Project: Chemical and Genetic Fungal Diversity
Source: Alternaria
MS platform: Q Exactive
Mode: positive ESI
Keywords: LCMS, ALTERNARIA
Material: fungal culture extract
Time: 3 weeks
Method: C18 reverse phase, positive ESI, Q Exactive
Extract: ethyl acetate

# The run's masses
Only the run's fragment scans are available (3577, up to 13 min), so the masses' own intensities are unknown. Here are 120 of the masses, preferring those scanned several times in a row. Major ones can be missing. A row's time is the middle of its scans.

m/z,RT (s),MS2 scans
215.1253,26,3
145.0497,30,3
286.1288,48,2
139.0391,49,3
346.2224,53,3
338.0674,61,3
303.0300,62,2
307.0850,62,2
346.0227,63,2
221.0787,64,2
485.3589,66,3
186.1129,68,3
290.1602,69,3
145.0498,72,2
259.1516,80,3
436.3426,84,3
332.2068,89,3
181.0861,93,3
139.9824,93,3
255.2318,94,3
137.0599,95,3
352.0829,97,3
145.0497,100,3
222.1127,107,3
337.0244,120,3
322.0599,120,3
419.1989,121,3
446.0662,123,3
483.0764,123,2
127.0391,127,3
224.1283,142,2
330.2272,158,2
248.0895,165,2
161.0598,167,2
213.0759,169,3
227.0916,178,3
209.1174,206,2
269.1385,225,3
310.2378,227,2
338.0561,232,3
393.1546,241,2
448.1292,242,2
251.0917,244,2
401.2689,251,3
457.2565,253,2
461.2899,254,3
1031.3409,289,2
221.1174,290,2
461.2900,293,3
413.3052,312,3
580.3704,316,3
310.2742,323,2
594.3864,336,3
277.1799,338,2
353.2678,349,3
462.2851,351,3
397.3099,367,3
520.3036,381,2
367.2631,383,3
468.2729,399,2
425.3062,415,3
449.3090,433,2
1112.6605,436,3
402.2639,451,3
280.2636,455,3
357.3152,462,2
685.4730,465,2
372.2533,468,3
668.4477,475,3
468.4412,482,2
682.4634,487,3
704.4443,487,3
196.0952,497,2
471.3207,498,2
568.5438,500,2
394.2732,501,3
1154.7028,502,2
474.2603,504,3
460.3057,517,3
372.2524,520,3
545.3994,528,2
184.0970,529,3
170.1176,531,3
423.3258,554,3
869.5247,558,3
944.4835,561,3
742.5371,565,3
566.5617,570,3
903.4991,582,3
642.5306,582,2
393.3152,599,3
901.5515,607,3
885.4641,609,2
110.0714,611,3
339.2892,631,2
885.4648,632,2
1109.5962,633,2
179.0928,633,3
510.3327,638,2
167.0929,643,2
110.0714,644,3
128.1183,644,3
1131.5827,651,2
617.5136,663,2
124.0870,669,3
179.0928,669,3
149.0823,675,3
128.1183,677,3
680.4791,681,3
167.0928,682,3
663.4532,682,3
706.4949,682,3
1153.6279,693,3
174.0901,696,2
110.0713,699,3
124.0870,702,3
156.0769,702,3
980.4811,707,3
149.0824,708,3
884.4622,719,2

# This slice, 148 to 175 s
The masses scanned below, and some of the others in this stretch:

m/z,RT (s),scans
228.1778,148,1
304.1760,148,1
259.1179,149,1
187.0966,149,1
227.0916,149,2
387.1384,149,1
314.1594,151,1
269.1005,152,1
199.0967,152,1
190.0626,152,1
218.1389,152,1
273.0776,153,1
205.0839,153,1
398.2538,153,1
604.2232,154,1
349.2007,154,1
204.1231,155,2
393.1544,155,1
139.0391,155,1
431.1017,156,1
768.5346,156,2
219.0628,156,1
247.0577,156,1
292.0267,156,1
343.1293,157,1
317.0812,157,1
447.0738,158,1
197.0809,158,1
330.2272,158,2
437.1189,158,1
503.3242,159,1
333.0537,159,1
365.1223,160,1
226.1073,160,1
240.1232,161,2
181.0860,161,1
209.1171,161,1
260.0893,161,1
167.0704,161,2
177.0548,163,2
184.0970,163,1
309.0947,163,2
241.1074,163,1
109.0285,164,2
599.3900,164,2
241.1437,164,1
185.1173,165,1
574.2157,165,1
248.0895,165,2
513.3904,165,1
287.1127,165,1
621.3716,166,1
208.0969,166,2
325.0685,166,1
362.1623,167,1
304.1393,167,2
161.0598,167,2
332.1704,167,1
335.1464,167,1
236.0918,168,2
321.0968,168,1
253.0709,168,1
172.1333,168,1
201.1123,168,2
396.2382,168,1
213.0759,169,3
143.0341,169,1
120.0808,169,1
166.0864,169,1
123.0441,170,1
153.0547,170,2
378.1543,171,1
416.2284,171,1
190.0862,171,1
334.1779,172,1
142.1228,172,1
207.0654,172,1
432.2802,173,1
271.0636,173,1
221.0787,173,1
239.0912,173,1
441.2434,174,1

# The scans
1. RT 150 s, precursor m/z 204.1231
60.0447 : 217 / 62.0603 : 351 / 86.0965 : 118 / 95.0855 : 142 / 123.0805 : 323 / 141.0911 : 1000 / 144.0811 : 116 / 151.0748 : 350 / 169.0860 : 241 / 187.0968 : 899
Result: Ion formula C9H18NO4+; adduct and structure open.
Peak formulas, by exact mass:
95.0855 = C7H11+
123.0805 = C8H11O+
141.0911 = C8H13O2+ (loss of CH5NO2)
151.0748 = C9H11O2+ (loss of 2 H2O + NH3)
169.0860 = C9H13O3+ (loss of H2O + NH3)
187.0968 = C9H15O4+ (loss of NH3)

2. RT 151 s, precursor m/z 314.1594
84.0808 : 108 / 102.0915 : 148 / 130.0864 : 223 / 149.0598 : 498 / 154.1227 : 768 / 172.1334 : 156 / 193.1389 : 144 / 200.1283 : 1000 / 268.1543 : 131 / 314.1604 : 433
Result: C15H24NO6+; most likely C15H23NO6 as [M+H]+. No structure assigned. Likely class: Carboxylic acids and derivatives.
Peak formulas, by exact mass:
84.0808 = C5H10N+
102.0915 = C5H12NO+
130.0864 = C6H12NO2+
149.0598 = C9H9O2+
154.1227 = C9H16NO+
172.1334 = C9H18NO2+
200.1283 = C10H18NO3+
268.1543 = C14H22NO4+ (loss of CH2O2)
314.1604 = C15H24NO6+ precursor

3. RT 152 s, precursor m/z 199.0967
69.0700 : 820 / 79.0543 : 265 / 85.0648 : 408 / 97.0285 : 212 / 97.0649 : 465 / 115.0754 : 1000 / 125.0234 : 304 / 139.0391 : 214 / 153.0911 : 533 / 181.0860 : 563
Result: C10H15O4+; most likely C10H14O4 as [M+H]+. No structure assigned.
Peak formulas, by exact mass:
69.0700 = C5H9+
79.0543 = C6H7+
85.0648 = C5H9O+
97.0285 = C5H5O2+
97.0649 = C6H9O+
115.0754 = C6H11O2+ (loss of C4H4O2)
125.0234 = C6H5O3+ (loss of C4H10O)
139.0391 = C7H7O3+ (loss of C3H8O)
153.0911 = C9H13O2+ (loss of CH2O2)
181.0860 = C10H13O3+ (loss of H2O)

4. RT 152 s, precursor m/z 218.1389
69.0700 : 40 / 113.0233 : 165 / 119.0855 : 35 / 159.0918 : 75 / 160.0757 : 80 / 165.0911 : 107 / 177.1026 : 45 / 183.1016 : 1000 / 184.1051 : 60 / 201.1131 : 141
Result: C10H20NO4+; most likely C10H16O4 as [M+NH4]+. No structure assigned.
Peak formulas, by exact mass:
113.0233 = C5H5O3+
165.0911 = C10H13O2+ (loss of 2 H2O + NH3)
183.1016 = C10H15O3+ (loss of H2O + NH3)
201.1131 = C10H17O4+ (loss of NH3)

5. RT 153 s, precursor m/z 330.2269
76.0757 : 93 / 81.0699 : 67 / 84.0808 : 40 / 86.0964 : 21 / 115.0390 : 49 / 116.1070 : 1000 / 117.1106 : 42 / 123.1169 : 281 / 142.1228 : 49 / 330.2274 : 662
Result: C17H32NO5+; most likely C17H31NO5 as [M+H]+. No structure assigned. Likely class: Fatty Acyls.
Ranked candidates for C17H31NO5 [M+H]+:
COCCN1C(C)(C)CC(OC(=O)CCCC(=O)O)CC1(C)C (in silico) 0.09
COCCN1C(C)(C)CC(OC(=O)CCC(=O)OC)CC1(C)C (in silico) 0.06
none of these 0.85
Peak formulas, by exact mass:
76.0757 = C3H10NO+
81.0699 = C6H9+
84.0808 = C5H10N+
115.0390 = C5H7O3+
116.1070 = C6H14NO+
123.1169 = C9H15+
142.1228 = C8H16NO+
330.2274 = C17H32NO5+ precursor

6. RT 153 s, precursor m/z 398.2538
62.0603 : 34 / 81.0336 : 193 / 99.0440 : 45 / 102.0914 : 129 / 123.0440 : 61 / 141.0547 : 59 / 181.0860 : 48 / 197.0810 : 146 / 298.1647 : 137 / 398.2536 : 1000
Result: Best ion formula, uncertain: C21H36NO6+.
Peak formulas, by exact mass:
62.0603 = C2H8NO+
81.0336 = C5H5O+
99.0440 = C5H7O2+
102.0914 = C5H12NO+
123.0440 = C7H7O2+
141.0547 = C7H9O3+
181.0860 = C10H13O3+
197.0810 = C10H13O4+
298.1647 = C15H24NO5+
398.2536 = C21H36NO6+ precursor

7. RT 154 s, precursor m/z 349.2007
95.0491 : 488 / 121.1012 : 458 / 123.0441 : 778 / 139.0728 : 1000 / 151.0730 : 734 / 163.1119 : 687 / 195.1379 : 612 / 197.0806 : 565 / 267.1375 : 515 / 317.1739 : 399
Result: Neutral losses: CH4O to 317.1739. Small ions: 163.1119 C11H15O+, 123.0441 C7H7O2+, 121.1012 C9H13+, 95.0491 C6H7O+. No formula scored well. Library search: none.

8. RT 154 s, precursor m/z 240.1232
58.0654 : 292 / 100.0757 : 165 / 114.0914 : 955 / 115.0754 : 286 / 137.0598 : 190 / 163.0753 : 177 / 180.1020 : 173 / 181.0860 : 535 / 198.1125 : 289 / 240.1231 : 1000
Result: C12H18NO4+; most likely C12H17NO4 as [M+H]+. No structure assigned.
Peak formulas, by exact mass:
58.0654 = C3H8N+
100.0757 = C5H10NO+
114.0914 = C6H12NO+
115.0754 = C6H11O2+
137.0598 = C8H9O2+
163.0753 = C10H11O2+ (loss of C2H7NO2)
180.1020 = C10H14NO2+ (loss of C2H4O2)
181.0860 = C10H13O3+ (loss of C2H5NO)
198.1125 = C10H16NO3+ (loss of C2H2O)
240.1231 = C12H18NO4+ precursor

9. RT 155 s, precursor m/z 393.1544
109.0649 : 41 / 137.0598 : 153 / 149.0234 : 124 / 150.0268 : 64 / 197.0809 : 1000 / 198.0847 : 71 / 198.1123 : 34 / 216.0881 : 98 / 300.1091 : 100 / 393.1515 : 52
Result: Ion formula C20H25O8+; adduct and structure open.
Peak formulas, by exact mass:
109.0649 = C7H9O+
137.0598 = C8H9O2+
149.0234 = C8H5O3+
197.0809 = C10H13O4+
393.1515 = C20H25O8+ precursor

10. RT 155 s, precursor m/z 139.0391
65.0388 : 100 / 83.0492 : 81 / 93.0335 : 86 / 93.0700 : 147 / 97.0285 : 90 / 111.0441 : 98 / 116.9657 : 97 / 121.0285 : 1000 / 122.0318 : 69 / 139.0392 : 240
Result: Ion formula C7H7O3+; adduct and structure open.
Peak formulas, by exact mass:
65.0388 = C5H5+ (loss of C2H2O3)
83.0492 = C5H7O+ (loss of C2O2)
93.0335 = C6H5O+ (loss of CH2O2)
97.0285 = C5H5O2+ (loss of C2H2O)
111.0441 = C6H7O2+ (loss of CO)
121.0285 = C7H5O2+ (loss of H2O)
139.0392 = C7H7O3+ precursor

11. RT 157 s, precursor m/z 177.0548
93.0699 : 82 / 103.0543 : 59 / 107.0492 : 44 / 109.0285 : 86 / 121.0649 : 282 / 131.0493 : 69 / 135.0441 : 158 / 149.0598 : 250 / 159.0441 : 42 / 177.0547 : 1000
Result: Ion formula C10H9O3+; adduct and structure open.
Peak formulas, by exact mass:
93.0699 = C7H9+ (loss of C3O3)
103.0543 = C8H7+ (loss of C2H2O3)
107.0492 = C7H7O+ (loss of C3H2O2)
109.0285 = C6H5O2+ (loss of C4H4O)
121.0649 = C8H9O+ (loss of C2O2)
131.0493 = C9H7O+ (loss of CH2O2)
135.0441 = C8H7O2+ (loss of C2H2O)
149.0598 = C9H9O2+ (loss of CO)
159.0441 = C10H7O2+ (loss of H2O)
177.0547 = C10H9O3+ precursor

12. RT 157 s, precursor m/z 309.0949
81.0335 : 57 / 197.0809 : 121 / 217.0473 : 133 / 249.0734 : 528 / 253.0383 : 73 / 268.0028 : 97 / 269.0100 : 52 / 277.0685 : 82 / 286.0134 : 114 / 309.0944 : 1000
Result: C13H18NaO7+; most likely C13H18O7 as [M+Na]+. No structure assigned.
Peak formulas, by exact mass:
81.0335 = C5H5O+
197.0809 = C10H13O4+
217.0473 = C10H10NaO4+ (loss of C3H8O3)
249.0734 = C11H14NaO5+ (loss of C2H4O2)
277.0685 = C12H14NaO6+ (loss of CH4O)
309.0944 = C13H18NaO7+ precursor

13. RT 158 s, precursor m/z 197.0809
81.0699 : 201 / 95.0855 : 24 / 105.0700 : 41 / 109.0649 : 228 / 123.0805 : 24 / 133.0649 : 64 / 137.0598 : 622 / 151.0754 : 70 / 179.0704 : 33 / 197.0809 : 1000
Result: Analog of Terrein (CCCC1CC(=O)C(=O)C1=O); mass difference +42.0106, +C2H2O. Likely C10H12O4, observed as [M+H]+. Most simply an acetyl group added, position undetermined. Treat the relationship as a lead only.
Peak formulas, by exact mass:
81.0699 = C6H9+
109.0649 = C7H9O+ (loss of C3H4O3)
123.0805 = C8H11O+ (loss of C2H2O3)
133.0649 = C9H9O+ (loss of CH2O2 + H2O)
137.0598 = C8H9O2+ (loss of C2H4O2)
151.0754 = C9H11O2+ (loss of CH2O2)
179.0704 = C10H11O3+ (loss of H2O)
197.0809 = C10H13O4+ precursor

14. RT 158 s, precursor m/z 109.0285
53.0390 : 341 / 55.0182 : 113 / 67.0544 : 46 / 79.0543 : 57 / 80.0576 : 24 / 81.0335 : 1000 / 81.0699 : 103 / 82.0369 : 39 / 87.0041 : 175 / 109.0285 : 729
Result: Ion formula C6H5O2+; adduct and structure open.
Ranked candidates:
1,4-benzoquinone, O=C1C=CC(=O)C=C1 as [M+H]+ 0.27
5-Hydroxymethyl-2-furancarboxaldehyde, O=Cc1ccc(CO)o1 as [M+H-H2O]+ 0.10
1,2-Benzoquinone, O=C1C=CC=CC1=O as [M+H]+ 0.06
none of these 0.57
Peak formulas, by exact mass:
53.0390 = C4H5+ (loss of C2O2)
55.0182 = C3H3O+ (loss of C3H2O)
81.0335 = C5H5O+ (loss of CO)
109.0285 = C6H5O2+ precursor

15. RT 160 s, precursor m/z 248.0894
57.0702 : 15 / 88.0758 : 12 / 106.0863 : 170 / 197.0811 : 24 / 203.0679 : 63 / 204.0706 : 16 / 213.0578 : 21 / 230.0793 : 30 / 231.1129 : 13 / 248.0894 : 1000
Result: C11H15NNaO4+; most likely C11H15NO4 as [M+Na]+. No structure assigned.
Peak formulas, by exact mass:
57.0702 = C4H9+
88.0758 = C4H10NO+
106.0863 = C4H12NO2+
197.0811 = C10H13O4+ (loss of CH2NNa)
203.0679 = C10H12NaO3+ (loss of CH3NO)
230.0793 = C11H13NNaO3+ (loss of H2O)
248.0894 = C11H15NNaO4+ precursor

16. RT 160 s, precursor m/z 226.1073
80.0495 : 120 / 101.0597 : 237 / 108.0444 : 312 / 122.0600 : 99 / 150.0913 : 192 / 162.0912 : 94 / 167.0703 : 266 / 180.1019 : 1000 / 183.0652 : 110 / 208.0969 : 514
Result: C11H16NO4+; most likely C11H15NO4 as [M+H]+. No structure assigned.
Ranked candidates for C11H15NO4 [M+H]+:
5-[2-formyl-5-(hydroxymethyl)pyrrol-1-yl]pentanoic acid, O=Cc1ccc(CO)n1CCCCC(=O)O (in silico) 0.11
none of these 0.89
Peak formulas, by exact mass:
80.0495 = C5H6N+
101.0597 = C5H9O2+
108.0444 = C6H6NO+
122.0600 = C7H8NO+
150.0913 = C9H12NO+ (loss of C2H4O3)
162.0912 = C10H12NO+ (loss of CH2O2 + H2O)
167.0703 = C9H11O3+ (loss of C2H5NO)
180.1019 = C10H14NO2+ (loss of CH2O2)
183.0652 = C9H11O4+ (loss of C2H5N)
208.0969 = C11H14NO3+ (loss of H2O)

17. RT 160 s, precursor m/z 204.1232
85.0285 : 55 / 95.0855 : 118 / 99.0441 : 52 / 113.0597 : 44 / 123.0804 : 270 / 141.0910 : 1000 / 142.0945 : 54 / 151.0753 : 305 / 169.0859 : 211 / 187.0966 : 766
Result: Ion formula C9H18NO4+; adduct and structure open.
Peak formulas, by exact mass:
85.0285 = C4H5O2+
95.0855 = C7H11+
99.0441 = C5H7O2+
113.0597 = C6H9O2+ (loss of C3H9NO2)
123.0804 = C8H11O+
141.0910 = C8H13O2+ (loss of CH5NO2)
151.0753 = C9H11O2+ (loss of 2 H2O + NH3)
169.0859 = C9H13O3+ (loss of H2O + NH3)
187.0966 = C9H15O4+ (loss of NH3)

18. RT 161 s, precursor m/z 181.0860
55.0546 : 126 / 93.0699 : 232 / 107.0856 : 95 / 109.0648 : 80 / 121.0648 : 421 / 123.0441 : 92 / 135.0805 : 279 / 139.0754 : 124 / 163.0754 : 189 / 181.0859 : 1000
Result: Ion formula C10H13O3+; adduct and structure open.
Peak formulas, by exact mass:
55.0546 = C4H7+
93.0699 = C7H9+ (loss of C3H4O3)
107.0856 = C8H11+ (loss of C2H2O3)
109.0648 = C7H9O+ (loss of C3H4O2)
121.0648 = C8H9O+ (loss of C2H4O2)
123.0441 = C7H7O2+ (loss of C3H6O)
135.0805 = C9H11O+ (loss of CH2O2)
139.0754 = C8H11O2+ (loss of C2H2O)
163.0754 = C10H11O2+ (loss of H2O)
181.0859 = C10H13O3+ precursor

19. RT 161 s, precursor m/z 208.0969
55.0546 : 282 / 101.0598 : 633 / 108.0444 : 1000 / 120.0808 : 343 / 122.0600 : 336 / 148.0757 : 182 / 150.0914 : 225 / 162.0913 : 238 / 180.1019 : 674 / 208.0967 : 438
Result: Ion formula C11H14NO3+; adduct and structure open.
Peak formulas, by exact mass:
55.0546 = C4H7+
101.0598 = C5H9O2+
108.0444 = C6H6NO+
120.0808 = C8H10N+ (loss of C3H4O3)
122.0600 = C7H8NO+ (loss of C4H6O2)
148.0757 = C9H10NO+ (loss of C2H4O2)
150.0914 = C9H12NO+ (loss of C2H2O2)
162.0913 = C10H12NO+ (loss of CH2O2)
180.1019 = C10H14NO2+ (loss of CO)
208.0967 = C11H14NO3+ precursor

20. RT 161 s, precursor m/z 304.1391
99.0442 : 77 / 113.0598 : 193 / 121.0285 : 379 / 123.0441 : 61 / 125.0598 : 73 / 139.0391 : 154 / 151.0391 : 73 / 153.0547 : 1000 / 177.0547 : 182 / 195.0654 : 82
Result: Elutes with scan 12, and together they fit one molecule, C13H18O7, as [M+Na]+ there and [M+NH4]+ here. That would make the ion C13H22NO7+.
Peak formulas, by exact mass:
99.0442 = C5H7O2+
113.0598 = C6H9O2+
121.0285 = C7H5O2+
123.0441 = C7H7O2+
125.0598 = C7H9O2+
139.0391 = C7H7O3+
151.0391 = C8H7O3+
153.0547 = C8H9O3+
177.0547 = C10H9O3+
195.0654 = C10H11O4+

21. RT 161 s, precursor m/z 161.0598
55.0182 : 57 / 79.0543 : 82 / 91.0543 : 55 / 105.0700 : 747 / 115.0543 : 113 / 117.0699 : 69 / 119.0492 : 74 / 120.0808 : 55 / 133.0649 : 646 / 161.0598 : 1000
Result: Ion formula C10H9O2+; adduct and structure open.
Peak formulas, by exact mass:
55.0182 = C3H3O+
79.0543 = C6H7+ (loss of C4H2O2)
91.0543 = C7H7+ (loss of C3H2O2)
105.0700 = C8H9+ (loss of C2O2)
115.0543 = C9H7+ (loss of CH2O2)
117.0699 = C9H9+ (loss of CO2)
119.0492 = C8H7O+ (loss of C2H2O)
133.0649 = C9H9O+ (loss of CO)
161.0598 = C10H9O2+ precursor

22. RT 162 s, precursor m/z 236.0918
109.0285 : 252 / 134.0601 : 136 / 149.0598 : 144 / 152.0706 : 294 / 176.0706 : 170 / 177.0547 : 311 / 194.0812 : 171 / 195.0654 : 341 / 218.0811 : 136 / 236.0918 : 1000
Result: Ion formula C12H14NO4+; adduct and structure open.
Peak formulas, by exact mass:
109.0285 = C6H5O2+
134.0601 = C8H8NO+
149.0598 = C9H9O2+ (loss of C3H5NO2)
152.0706 = C8H10NO2+ (loss of C4H4O2)
176.0706 = C10H10NO2+ (loss of C2H4O2)
177.0547 = C10H9O3+ (loss of C2H5NO)
194.0812 = C10H12NO3+ (loss of C2H2O)
195.0654 = C10H11O4+ (loss of C2H3N)
218.0811 = C12H12NO3+ (loss of H2O)
236.0918 = C12H14NO4+ precursor

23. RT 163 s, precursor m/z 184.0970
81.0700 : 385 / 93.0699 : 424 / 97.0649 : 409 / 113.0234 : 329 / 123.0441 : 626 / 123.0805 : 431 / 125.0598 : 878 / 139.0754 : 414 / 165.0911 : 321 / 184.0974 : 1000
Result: C9H14NO3+; most likely C9H13NO3 as [M+H]+. No structure assigned.
Ranked candidates for C9H13NO3 [M+H]+:
3-Aipta, CC(=O)C1=C(O)C(C(C)C)NC1=O 0.19
none of these 0.81
Peak formulas, by exact mass:
81.0700 = C6H9+
93.0699 = C7H9+ (loss of C2H5NO3)
97.0649 = C6H9O+ (loss of C3H5NO2)
113.0234 = C5H5O3+ (loss of C4H9N)
123.0441 = C7H7O2+ (loss of C2H7NO)
123.0805 = C8H11O+ (loss of CH3NO2)
125.0598 = C7H9O2+ (loss of C2H5NO)
139.0754 = C8H11O2+ (loss of CH3NO)
184.0974 = C9H14NO3+ precursor

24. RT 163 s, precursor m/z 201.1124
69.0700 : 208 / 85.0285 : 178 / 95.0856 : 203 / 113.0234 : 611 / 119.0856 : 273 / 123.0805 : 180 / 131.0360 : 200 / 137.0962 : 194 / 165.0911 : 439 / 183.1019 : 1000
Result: Ion formula C10H17O4+; adduct and structure open.
Peak formulas, by exact mass:
69.0700 = C5H9+
85.0285 = C4H5O2+
95.0856 = C7H11+
113.0234 = C5H5O3+ (loss of C5H12O)
119.0856 = C9H11+
123.0805 = C8H11O+ (loss of C2H6O3)
137.0962 = C9H13O+ (loss of CH2O2 + H2O)
165.0911 = C10H13O2+ (loss of 2 H2O)
183.1019 = C10H15O3+ (loss of H2O)

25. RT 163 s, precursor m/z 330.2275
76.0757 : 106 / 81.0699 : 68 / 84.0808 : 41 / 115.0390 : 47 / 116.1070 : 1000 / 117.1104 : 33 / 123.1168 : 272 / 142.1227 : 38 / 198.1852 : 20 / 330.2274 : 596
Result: C17H32NO5+; most likely C17H31NO5 as [M+H]+. No structure assigned. Likely class: Fatty Acyls.
Ranked candidates for C17H31NO5 [M+H]+:
COCCN1C(C)(C)CC(OC(=O)CCCC(=O)O)CC1(C)C (in silico) 0.09
COCCN1C(C)(C)CC(OC(=O)CCC(=O)OC)CC1(C)C (in silico) 0.06
none of these 0.85
Peak formulas, by exact mass:
76.0757 = C3H10NO+
81.0699 = C6H9+
84.0808 = C5H10N+
115.0390 = C5H7O3+
116.1070 = C6H14NO+
123.1168 = C9H15+
330.2274 = C17H32NO5+ precursor

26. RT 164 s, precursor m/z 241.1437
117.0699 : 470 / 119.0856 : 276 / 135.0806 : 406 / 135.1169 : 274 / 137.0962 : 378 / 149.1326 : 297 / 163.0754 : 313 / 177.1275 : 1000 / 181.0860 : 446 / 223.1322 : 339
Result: C13H21O4+; most likely C13H20O4 as [M+H]+. No structure assigned.
Peak formulas, by exact mass:
117.0699 = C9H9+
119.0856 = C9H11+
135.0806 = C9H11O+
135.1169 = C10H15+
137.0962 = C9H13O+
149.1326 = C11H17+ (loss of C2H4O4)
163.0754 = C10H11O2+
177.1275 = C12H17O+ (loss of CH2O2 + H2O)
181.0860 = C10H13O3+ (loss of C3H8O)
223.1322 = C13H19O3+ (loss of H2O)

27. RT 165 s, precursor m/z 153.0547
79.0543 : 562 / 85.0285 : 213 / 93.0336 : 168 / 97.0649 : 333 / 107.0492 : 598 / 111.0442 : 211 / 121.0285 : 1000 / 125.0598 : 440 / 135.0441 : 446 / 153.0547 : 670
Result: Ion formula C8H9O3+; adduct and structure open.
Peak formulas, by exact mass:
79.0543 = C6H7+ (loss of C2H2O3)
85.0285 = C4H5O2+ (loss of C4H4O)
93.0336 = C6H5O+ (loss of C2H4O2)
97.0649 = C6H9O+ (loss of C2O2)
107.0492 = C7H7O+ (loss of CH2O2)
111.0442 = C6H7O2+ (loss of C2H2O)
121.0285 = C7H5O2+ (loss of CH4O)
125.0598 = C7H9O2+ (loss of CO)
135.0441 = C8H7O2+ (loss of H2O)
153.0547 = C8H9O3+ precursor

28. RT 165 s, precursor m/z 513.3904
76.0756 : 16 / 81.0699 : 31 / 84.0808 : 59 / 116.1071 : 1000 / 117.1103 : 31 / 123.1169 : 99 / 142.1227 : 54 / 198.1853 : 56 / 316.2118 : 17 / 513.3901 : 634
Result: Ion formula C28H53N2O6+; adduct and structure open.
Peak formulas, by exact mass:
84.0808 = C5H10N+
116.1071 = C6H14NO+
123.1169 = C9H15+
142.1227 = C8H16NO+
198.1853 = C12H24NO+
513.3901 = C28H53N2O6+ precursor

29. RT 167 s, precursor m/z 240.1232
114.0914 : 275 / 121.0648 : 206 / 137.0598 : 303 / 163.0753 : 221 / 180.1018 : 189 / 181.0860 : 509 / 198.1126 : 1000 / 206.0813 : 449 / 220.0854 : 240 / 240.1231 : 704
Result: C12H18NO4+; most likely C12H17NO4 as [M+H]+. No structure assigned.
Peak formulas, by exact mass:
114.0914 = C6H12NO+
121.0648 = C8H9O+
137.0598 = C8H9O2+
163.0753 = C10H11O2+ (loss of C2H7NO2)
180.1018 = C10H14NO2+ (loss of C2H4O2)
181.0860 = C10H13O3+ (loss of C2H5NO)
198.1126 = C10H16NO3+ (loss of C2H2O)
206.0813 = C11H12NO3+
240.1231 = C12H18NO4+ precursor

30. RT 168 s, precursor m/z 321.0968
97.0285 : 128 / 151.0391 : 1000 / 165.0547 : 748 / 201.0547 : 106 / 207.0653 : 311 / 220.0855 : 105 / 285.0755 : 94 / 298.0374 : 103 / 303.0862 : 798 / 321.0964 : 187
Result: C16H17O7+; most likely C16H16O7 as [M+H]+. No structure assigned.
Peak formulas, by exact mass:
97.0285 = C5H5O2+
151.0391 = C8H7O3+
165.0547 = C9H9O3+
201.0547 = C12H9O3+
207.0653 = C11H11O4+
285.0755 = C16H13O5+ (loss of 2 H2O)
303.0862 = C16H15O6+ (loss of H2O)
321.0964 = C16H17O7+ precursor

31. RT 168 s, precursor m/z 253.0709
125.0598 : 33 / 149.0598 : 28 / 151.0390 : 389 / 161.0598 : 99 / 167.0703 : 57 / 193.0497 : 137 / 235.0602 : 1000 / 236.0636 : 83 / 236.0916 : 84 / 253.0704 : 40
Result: C12H13O6+; most likely C12H12O6 as [M+H]+. No structure assigned.
Ranked candidates for C12H12O6 [M+H]+:
Cc1cc(O)cc2c1C(=O)CC(O)(CC(=O)O)O2 (in silico) 0.10
5-(2,4-dihydroxy-6-methylphenyl)-3,5-dioxopentanoic acid, Cc1cc(O)cc(O)c1C(=O)CC(=O)CC(=O)O 0.06
CC1(O)CC(=O)c2c(CC(=O)O)cc(O)cc2O1 (in silico) 0.06
none of these 0.78
Peak formulas, by exact mass:
151.0390 = C8H7O3+
161.0598 = C10H9O2+ (loss of C2H4O4)
167.0703 = C9H11O3+ (loss of C3H2O3)
193.0497 = C10H9O4+ (loss of C2H4O2)
235.0602 = C12H11O5+ (loss of H2O)
253.0704 = C12H13O6+ precursor

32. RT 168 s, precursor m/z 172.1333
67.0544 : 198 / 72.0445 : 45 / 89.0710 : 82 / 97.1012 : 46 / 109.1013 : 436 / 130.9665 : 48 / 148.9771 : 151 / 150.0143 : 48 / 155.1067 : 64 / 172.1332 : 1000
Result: C9H18NO2+; most likely C9H14O2 as [M+NH4]+. No structure assigned.
Peak formulas, by exact mass:
67.0544 = C5H7+
97.1012 = C7H13+ (loss of C2H5NO2)
109.1013 = C8H13+ (loss of CH5NO2)
155.1067 = C9H15O2+ (loss of NH3)
172.1332 = C9H18NO2+ precursor

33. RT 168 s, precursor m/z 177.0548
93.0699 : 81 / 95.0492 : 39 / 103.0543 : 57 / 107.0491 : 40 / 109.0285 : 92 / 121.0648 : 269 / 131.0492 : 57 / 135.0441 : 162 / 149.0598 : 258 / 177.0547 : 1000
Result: Ion formula C10H9O3+; adduct and structure open.
Peak formulas, by exact mass:
93.0699 = C7H9+ (loss of C3O3)
95.0492 = C6H7O+ (loss of C4H2O2)
103.0543 = C8H7+ (loss of C2H2O3)
107.0491 = C7H7O+ (loss of C3H2O2)
109.0285 = C6H5O2+ (loss of C4H4O)
121.0648 = C8H9O+ (loss of C2O2)
131.0492 = C9H7O+ (loss of CH2O2)
135.0441 = C8H7O2+ (loss of C2H2O)
149.0598 = C9H9O2+ (loss of CO)
177.0547 = C10H9O3+ precursor

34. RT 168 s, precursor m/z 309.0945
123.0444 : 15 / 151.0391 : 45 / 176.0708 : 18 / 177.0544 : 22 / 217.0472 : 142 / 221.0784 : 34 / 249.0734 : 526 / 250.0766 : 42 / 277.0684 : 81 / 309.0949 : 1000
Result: C13H18NaO7+; most likely C13H18O7 as [M+Na]+. No structure assigned.
Peak formulas, by exact mass:
151.0391 = C8H7O3+
177.0544 = C10H9O3+
217.0472 = C10H10NaO4+ (loss of C3H8O3)
221.0784 = C10H14NaO4+ (loss of C3H4O3)
249.0734 = C11H14NaO5+ (loss of C2H4O2)
277.0684 = C12H14NaO6+ (loss of CH4O)
309.0949 = C13H18NaO7+ precursor

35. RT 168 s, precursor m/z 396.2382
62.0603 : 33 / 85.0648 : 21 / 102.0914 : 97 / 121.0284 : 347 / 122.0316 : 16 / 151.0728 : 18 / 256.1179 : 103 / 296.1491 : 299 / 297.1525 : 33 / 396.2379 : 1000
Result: C21H34NO6+; most likely C21H33NO6 as [M+H]+. No structure assigned. Likely class: Benzene and substituted derivatives.
Peak formulas, by exact mass:
62.0603 = C2H8NO+
85.0648 = C5H9O+
102.0914 = C5H12NO+
121.0284 = C7H5O2+
256.1179 = C12H18NO5+
296.1491 = C15H22NO5+
396.2379 = C21H34NO6+ precursor

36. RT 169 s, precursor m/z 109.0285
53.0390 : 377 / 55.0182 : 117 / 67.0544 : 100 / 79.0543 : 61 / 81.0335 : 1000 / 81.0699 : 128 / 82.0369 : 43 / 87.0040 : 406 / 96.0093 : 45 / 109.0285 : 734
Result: Ion formula C6H5O2+; adduct and structure open.
Ranked candidates:
1,4-benzoquinone, O=C1C=CC(=O)C=C1 as [M+H]+ 0.27
5-Hydroxymethyl-2-furancarboxaldehyde, O=Cc1ccc(CO)o1 as [M+H-H2O]+ 0.10
1,2-Benzoquinone, O=C1C=CC=CC1=O as [M+H]+ 0.06
none of these 0.57
Peak formulas, by exact mass:
53.0390 = C4H5+ (loss of C2O2)
55.0182 = C3H3O+ (loss of C3H2O)
81.0335 = C5H5O+ (loss of CO)
109.0285 = C6H5O2+ precursor

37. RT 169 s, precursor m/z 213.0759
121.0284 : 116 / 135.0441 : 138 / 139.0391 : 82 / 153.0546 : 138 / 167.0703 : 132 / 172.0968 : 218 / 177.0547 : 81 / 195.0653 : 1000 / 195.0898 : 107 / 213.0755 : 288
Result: C10H13O5+; most likely C10H12O5 as [M+H]+. No structure assigned.
Peak formulas, by exact mass:
121.0284 = C7H5O2+ (loss of C3H8O3)
135.0441 = C8H7O2+ (loss of C2H6O3)
139.0391 = C7H7O3+ (loss of C3H6O2)
153.0546 = C8H9O3+ (loss of C2H4O2)
167.0703 = C9H11O3+ (loss of CH2O2)
177.0547 = C10H9O3+ (loss of 2 H2O)
195.0653 = C10H11O4+ (loss of H2O)
213.0755 = C10H13O5+ precursor

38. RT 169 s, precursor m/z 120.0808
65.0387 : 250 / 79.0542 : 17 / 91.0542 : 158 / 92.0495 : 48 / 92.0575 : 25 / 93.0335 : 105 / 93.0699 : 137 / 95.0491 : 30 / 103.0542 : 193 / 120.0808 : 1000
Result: Ion formula C8H10N+; adduct and structure open.
Peak formulas, by exact mass:
65.0387 = C5H5+ (loss of C3H5N)
79.0542 = C6H7+ (loss of C2H3N)
91.0542 = C7H7+ (loss of CH3N)
92.0495 = C6H6N+ (loss of C2H4)
93.0699 = C7H9+ (loss of HCN)
103.0542 = C8H7+ (loss of NH3)
120.0808 = C8H10N+ precursor

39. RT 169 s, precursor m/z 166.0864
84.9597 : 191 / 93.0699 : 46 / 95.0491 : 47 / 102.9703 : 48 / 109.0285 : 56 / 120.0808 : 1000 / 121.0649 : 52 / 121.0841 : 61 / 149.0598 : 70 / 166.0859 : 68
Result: Ion formula C9H12NO2+; adduct and structure open. May be an in-source fragment.
Peak formulas, by exact mass:
93.0699 = C7H9+ (loss of C2H3NO2)
95.0491 = C6H7O+ (loss of C3H5NO)
109.0285 = C6H5O2+ (loss of C3H7N)
120.0808 = C8H10N+ (loss of CH2O2)
121.0649 = C8H9O+ (loss of CH3NO)
149.0598 = C9H9O2+ (loss of NH3)
166.0859 = C9H12NO2+ precursor

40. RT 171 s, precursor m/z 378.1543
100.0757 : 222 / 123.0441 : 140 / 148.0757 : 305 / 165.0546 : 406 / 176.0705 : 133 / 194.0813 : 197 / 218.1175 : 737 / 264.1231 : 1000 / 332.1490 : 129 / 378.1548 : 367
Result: C19H24NO7+; most likely C19H23NO7 as [M+H]+. No structure assigned. Likely class: Carboxylic acids and derivatives.
Peak formulas, by exact mass:
100.0757 = C5H10NO+
123.0441 = C7H7O2+
148.0757 = C9H10NO+
165.0546 = C9H9O3+
176.0705 = C10H10NO2+
194.0813 = C10H12NO3+
218.1175 = C13H16NO2+
264.1231 = C14H18NO4+
332.1490 = C18H22NO5+ (loss of CH2O2)
378.1548 = C19H24NO7+ precursor

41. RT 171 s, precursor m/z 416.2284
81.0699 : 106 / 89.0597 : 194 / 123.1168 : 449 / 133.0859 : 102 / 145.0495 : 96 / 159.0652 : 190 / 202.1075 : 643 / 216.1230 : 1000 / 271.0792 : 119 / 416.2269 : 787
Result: C20H34NO8+; most likely C20H33NO8 as [M+H]+. No structure assigned.
Peak formulas, by exact mass:
81.0699 = C6H9+
89.0597 = C4H9O2+
123.1168 = C9H15+
133.0859 = C6H13O3+
145.0495 = C6H9O4+
159.0652 = C7H11O4+
202.1075 = C9H16NO4+
216.1230 = C10H18NO4+
416.2269 = C20H34NO8+ precursor

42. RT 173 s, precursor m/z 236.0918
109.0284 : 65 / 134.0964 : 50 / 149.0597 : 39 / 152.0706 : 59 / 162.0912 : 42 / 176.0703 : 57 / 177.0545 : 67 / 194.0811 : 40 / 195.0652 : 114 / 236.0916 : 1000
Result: Ion formula C12H14NO4+; adduct and structure open.
Peak formulas, by exact mass:
109.0284 = C6H5O2+
134.0964 = C9H12N+
149.0597 = C9H9O2+ (loss of C3H5NO2)
152.0706 = C8H10NO2+ (loss of C4H4O2)
162.0912 = C10H12NO+ (loss of C2H2O3)
176.0703 = C10H10NO2+ (loss of C2H4O2)
177.0545 = C10H9O3+ (loss of C2H5NO)
194.0811 = C10H12NO3+ (loss of C2H2O)
195.0652 = C10H11O4+ (loss of C2H3N)
236.0916 = C12H14NO4+ precursor

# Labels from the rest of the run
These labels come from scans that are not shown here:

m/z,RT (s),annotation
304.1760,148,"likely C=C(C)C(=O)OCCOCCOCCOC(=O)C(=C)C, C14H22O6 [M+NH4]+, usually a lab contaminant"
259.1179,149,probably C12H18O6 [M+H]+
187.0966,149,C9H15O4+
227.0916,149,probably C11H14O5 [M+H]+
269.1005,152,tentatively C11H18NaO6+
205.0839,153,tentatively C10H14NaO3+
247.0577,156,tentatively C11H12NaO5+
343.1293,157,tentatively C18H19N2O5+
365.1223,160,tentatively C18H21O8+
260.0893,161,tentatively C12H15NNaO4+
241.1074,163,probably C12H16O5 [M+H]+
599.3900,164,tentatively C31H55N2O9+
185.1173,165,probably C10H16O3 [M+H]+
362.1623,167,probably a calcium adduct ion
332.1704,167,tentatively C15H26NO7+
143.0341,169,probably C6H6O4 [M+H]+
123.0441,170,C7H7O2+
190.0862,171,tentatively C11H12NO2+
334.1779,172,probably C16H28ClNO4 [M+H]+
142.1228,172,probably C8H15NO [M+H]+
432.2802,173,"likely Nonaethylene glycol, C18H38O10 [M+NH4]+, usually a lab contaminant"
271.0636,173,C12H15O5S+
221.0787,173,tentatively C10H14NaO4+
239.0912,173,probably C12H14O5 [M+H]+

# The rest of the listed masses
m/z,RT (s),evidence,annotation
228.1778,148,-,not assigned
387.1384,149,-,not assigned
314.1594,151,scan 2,probably C15H23NO6 [M+H]+
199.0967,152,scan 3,probably C10H14O4 [M+H]+
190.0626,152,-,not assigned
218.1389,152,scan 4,probably C10H16O4 [M+NH4]+
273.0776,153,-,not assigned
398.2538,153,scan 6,tentatively C21H36NO6+
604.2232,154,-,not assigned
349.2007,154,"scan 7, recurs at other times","not assigned (perhaps background, or a peak's tail)"
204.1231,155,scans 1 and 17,C9H18NO4+
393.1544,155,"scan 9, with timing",probably [2M+H]+ of the molecule that gives 197.0809 (C10H12O4)
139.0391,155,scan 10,C7H7O3+
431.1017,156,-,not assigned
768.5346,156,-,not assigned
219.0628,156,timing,probably [M+Na]+ of the molecule that gives 197.0809 (C10H12O4)
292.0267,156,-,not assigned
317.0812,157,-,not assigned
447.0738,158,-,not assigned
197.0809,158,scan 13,probably C10H12O4 [M+H]+
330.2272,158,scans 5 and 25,probably C17H31NO5 [M+H]+
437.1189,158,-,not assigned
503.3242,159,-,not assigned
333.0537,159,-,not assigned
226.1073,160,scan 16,probably C11H15NO4 [M+H]+
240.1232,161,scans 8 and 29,probably C12H17NO4 [M+H]+
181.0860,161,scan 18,C10H13O3+
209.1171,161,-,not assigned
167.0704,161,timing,probably [M+H-NH3]+ of the molecule that gives 184.0970 (C9H13NO3)
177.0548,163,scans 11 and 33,C10H9O3+
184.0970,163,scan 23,probably C9H13NO3 [M+H]+
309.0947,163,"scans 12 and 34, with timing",probably [M+Na]+ of the molecule that gives 304.1393 (C13H18O7)
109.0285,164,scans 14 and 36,C6H5O2+
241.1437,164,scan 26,probably C13H20O4 [M+H]+
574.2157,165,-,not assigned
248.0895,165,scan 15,probably C11H15NO4 [M+Na]+
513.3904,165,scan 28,C28H53N2O6+
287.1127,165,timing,probably [M+H]+ of the molecule that gives 304.1393 (C13H18O7)
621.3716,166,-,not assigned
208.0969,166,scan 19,C11H14NO3+
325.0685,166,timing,probably [M+K]+ of the molecule that gives 304.1393 (C13H18O7)
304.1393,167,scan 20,probably C13H18O7 [M+NH4]+
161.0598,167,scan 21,C10H9O2+
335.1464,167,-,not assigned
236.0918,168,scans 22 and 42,C12H14NO4+
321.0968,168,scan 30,probably C16H16O7 [M+H]+
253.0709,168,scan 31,probably C12H12O6 [M+H]+
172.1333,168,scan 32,probably C9H14O2 [M+NH4]+
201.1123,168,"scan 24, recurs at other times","C10H17O4+ (perhaps background, or a peak's tail)"
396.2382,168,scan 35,probably C21H33NO6 [M+H]+
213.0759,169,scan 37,probably C10H12O5 [M+H]+
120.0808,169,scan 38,C8H10N+
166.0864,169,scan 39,C9H12NO2+
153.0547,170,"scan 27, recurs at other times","C8H9O3+ (perhaps background, or a peak's tail)"
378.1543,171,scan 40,probably C19H23NO7 [M+H]+
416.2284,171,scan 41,probably C20H33NO8 [M+H]+
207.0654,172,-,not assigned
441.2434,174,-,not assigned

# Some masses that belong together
- At 158 s, 3 masses probably come from one molecule, C10H12O4: 197.0809 [M+H]+, 219.0628 [M+Na]+ and 393.1544 [2M+H]+.
- At 163 s, 2 masses probably come from one molecule, C9H13NO3: 184.0970 [M+H]+ and 167.0704 [M+H-NH3]+.
- At 167 s, 4 masses probably come from one molecule, C13H18O7: 304.1393 [M+NH4]+, 287.1127 [M+H]+, 309.0947 [M+Na]+ and 325.0685 [M+K]+.